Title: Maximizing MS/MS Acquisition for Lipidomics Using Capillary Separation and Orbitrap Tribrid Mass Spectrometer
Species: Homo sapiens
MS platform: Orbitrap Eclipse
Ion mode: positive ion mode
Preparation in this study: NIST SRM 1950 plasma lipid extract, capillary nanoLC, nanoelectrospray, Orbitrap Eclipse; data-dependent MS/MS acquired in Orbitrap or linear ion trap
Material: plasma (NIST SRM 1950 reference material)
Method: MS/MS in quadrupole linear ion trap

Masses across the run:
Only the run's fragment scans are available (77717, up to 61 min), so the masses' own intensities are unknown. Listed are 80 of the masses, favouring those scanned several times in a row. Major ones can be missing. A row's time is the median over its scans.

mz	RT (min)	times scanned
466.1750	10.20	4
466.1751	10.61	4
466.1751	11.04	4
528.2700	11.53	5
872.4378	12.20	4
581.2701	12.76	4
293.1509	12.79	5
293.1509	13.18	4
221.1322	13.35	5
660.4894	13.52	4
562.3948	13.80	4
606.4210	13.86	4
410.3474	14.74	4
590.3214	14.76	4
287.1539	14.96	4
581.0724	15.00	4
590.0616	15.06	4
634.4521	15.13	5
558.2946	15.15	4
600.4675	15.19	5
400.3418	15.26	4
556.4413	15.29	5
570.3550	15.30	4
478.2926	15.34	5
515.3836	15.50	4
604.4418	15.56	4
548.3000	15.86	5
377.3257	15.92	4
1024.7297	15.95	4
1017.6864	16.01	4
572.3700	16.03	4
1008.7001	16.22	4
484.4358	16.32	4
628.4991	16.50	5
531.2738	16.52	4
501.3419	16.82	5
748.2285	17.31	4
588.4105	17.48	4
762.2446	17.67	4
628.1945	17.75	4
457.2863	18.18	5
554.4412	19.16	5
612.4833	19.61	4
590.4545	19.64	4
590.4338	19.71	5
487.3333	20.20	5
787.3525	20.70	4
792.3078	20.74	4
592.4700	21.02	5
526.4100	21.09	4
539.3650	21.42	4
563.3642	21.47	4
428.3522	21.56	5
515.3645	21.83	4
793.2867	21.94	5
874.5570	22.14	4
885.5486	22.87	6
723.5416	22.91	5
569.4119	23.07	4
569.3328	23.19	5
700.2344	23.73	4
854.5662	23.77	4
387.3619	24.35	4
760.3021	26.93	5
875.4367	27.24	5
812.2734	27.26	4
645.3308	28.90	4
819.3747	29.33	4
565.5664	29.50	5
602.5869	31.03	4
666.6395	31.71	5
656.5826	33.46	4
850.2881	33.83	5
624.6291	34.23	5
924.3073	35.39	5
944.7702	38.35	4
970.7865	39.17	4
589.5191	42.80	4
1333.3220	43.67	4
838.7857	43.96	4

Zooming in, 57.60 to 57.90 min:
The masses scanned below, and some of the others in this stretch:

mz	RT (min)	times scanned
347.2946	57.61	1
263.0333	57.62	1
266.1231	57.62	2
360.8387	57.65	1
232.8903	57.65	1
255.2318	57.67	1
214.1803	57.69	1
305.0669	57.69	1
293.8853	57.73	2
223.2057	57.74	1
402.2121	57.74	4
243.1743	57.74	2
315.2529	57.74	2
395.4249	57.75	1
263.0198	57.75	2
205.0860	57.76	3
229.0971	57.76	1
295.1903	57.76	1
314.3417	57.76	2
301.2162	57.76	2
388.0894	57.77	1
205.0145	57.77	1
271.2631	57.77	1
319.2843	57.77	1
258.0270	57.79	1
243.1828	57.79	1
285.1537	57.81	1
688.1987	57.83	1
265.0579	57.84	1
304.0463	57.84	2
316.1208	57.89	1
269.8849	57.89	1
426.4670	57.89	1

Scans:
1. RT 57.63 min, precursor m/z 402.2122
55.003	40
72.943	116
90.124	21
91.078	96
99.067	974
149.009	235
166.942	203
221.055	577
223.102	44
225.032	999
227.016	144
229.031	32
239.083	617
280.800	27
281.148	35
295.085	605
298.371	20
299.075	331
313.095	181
Likely siloxane background ion. This scan alone may not settle the call.

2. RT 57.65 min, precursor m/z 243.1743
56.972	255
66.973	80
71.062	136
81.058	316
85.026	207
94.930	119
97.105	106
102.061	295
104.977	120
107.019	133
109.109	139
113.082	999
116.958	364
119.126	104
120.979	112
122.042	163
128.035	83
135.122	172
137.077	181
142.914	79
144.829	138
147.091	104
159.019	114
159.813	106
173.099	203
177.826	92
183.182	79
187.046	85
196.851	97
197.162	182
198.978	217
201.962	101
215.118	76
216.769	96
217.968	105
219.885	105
No formula scored well. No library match.

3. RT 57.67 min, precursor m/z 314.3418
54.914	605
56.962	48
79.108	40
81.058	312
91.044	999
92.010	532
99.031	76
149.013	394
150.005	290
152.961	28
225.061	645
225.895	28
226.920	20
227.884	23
Ion formula probably C20H44NO+. Some main peaks are unassigned, so the spectrum may be mixed.

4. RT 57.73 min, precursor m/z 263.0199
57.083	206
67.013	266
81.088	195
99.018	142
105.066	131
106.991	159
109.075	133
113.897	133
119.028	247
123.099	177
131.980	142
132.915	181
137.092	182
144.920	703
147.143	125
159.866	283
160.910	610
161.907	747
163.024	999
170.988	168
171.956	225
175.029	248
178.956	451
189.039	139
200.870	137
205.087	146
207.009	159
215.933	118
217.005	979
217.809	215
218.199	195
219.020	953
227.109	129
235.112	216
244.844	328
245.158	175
Neutral losses: C3H9NO2 to 171.956. No formula scored well. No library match.

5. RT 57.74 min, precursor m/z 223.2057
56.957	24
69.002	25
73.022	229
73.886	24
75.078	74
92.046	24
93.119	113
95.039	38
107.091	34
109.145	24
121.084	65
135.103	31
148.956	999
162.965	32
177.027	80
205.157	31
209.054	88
Ion formula probably C15H27O+. Some main peaks are unassigned, so the spectrum may be mixed.

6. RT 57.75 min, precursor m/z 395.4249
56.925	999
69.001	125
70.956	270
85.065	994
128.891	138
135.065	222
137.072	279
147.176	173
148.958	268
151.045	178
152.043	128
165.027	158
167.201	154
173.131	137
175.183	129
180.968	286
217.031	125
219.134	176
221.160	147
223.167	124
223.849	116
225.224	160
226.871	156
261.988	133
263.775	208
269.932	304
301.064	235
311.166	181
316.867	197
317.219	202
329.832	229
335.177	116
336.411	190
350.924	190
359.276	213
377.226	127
No formula scored well. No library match.

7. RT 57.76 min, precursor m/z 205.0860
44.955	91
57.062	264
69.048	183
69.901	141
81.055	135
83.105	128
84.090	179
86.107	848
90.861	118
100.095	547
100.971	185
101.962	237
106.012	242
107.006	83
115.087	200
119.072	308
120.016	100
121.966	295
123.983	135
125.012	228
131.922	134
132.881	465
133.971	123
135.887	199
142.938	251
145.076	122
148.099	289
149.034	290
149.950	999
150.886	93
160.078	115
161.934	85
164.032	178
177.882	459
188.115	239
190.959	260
Ion formula probably C12H13O3+. This scan alone may not settle the call. Some main peaks are unassigned, so the spectrum may be mixed.

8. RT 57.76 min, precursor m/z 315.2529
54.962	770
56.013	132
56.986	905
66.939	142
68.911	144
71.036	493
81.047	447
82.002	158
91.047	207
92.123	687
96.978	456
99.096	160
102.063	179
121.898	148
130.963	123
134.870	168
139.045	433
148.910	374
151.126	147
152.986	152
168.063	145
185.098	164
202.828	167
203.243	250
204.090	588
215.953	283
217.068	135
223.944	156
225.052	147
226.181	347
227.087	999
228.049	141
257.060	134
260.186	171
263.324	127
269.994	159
Ion formula probably C18H35O4+. Some main peaks are unassigned, so the spectrum may be mixed.

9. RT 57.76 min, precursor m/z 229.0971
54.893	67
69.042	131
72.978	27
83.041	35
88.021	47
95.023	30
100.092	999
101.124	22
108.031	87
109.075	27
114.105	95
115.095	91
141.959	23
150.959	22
Ion formula probably C13H13N2O2+. This scan alone may not settle the call. Some main peaks are unassigned, so the spectrum may be mixed.

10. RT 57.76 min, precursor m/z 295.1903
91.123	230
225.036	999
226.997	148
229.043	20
Ion formula probably C17H27O4+. Another ion of the same compound would help confirm this. Some main peaks are unassigned, so the spectrum may be mixed.

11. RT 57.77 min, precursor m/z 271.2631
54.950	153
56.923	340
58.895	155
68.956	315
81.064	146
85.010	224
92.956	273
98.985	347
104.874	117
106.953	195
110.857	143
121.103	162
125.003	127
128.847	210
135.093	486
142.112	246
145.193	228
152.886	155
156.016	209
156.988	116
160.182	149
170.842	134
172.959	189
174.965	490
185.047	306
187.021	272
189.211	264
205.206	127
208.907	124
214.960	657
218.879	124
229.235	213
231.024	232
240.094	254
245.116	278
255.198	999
Ion formula probably C17H35O2+. Some main peaks are unassigned, so the spectrum may be mixed.

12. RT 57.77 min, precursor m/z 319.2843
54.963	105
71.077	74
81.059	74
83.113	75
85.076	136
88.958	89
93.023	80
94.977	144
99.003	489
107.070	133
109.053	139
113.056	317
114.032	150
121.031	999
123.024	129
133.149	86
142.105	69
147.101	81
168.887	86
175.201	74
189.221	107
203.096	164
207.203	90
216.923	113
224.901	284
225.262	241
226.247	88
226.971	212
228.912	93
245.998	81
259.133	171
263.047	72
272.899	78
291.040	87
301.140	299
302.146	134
No formula scored well. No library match.

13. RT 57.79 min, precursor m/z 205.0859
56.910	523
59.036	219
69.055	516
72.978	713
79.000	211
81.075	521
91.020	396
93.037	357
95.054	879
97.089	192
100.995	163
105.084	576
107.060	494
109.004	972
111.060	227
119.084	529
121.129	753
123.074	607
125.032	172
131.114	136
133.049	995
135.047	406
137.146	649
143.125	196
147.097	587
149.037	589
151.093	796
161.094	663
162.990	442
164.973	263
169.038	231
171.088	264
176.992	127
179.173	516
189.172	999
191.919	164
Ion formula probably C12H13O3+. Some main peaks are unassigned, so the spectrum may be mixed.

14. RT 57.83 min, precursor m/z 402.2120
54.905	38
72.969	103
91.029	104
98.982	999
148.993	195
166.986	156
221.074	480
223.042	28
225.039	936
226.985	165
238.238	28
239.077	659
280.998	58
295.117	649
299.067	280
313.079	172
Likely siloxane background ion. This scan alone may not settle the call.

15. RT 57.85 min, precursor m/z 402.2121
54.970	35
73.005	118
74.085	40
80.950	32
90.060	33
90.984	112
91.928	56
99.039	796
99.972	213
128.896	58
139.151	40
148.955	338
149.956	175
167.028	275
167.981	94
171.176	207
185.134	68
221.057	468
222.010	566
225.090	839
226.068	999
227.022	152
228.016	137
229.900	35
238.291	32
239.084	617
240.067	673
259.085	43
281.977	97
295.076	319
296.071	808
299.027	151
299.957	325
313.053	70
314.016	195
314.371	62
Ion formula probably C19H32NO8+. Some main peaks are unassigned, so the spectrum may be mixed.

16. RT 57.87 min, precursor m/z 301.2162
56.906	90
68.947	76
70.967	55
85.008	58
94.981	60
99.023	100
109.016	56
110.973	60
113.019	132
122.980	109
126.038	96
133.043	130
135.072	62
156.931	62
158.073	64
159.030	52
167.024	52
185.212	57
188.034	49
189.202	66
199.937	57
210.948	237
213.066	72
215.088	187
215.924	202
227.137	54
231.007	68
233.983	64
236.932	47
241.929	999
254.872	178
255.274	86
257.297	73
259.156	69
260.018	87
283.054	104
Ion formula probably C20H29O2+. Some main peaks are unassigned, so the spectrum may be mixed.

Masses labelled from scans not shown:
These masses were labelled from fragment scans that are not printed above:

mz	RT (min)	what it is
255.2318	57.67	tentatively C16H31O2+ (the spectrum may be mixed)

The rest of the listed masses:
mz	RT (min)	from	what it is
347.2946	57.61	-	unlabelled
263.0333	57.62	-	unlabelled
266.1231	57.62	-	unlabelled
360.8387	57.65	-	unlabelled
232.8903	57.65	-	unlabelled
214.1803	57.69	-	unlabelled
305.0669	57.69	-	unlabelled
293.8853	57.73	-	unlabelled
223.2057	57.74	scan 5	tentatively C15H27O+ (the spectrum may be mixed)
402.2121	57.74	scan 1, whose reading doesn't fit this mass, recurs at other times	unlabelled (perhaps background, or a peak's tail)
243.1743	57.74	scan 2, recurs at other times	unlabelled (perhaps background, or a peak's tail)
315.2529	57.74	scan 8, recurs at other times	tentatively C18H35O4+ (the spectrum may be mixed) (perhaps background, or a peak's tail)
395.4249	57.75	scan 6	unlabelled
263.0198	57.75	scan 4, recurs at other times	unlabelled (perhaps background, or a peak's tail)
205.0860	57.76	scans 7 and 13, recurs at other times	tentatively C12H13O3+ (the spectrum may be mixed) (perhaps background, or a peak's tail)
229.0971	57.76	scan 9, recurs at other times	tentatively C13H13N2O2+ (the spectrum may be mixed) (perhaps background, or a peak's tail)
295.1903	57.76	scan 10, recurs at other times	tentatively C17H27O4+ (the spectrum may be mixed) (perhaps background, or a peak's tail)
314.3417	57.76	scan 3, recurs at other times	tentatively C20H44NO+ (the spectrum may be mixed) (perhaps background, or a peak's tail)
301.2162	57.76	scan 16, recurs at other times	tentatively C20H29O2+ (the spectrum may be mixed) (perhaps background, or a peak's tail)
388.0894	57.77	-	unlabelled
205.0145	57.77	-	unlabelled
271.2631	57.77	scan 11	tentatively C17H35O2+ (the spectrum may be mixed)
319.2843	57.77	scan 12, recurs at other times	unlabelled (perhaps background, or a peak's tail)
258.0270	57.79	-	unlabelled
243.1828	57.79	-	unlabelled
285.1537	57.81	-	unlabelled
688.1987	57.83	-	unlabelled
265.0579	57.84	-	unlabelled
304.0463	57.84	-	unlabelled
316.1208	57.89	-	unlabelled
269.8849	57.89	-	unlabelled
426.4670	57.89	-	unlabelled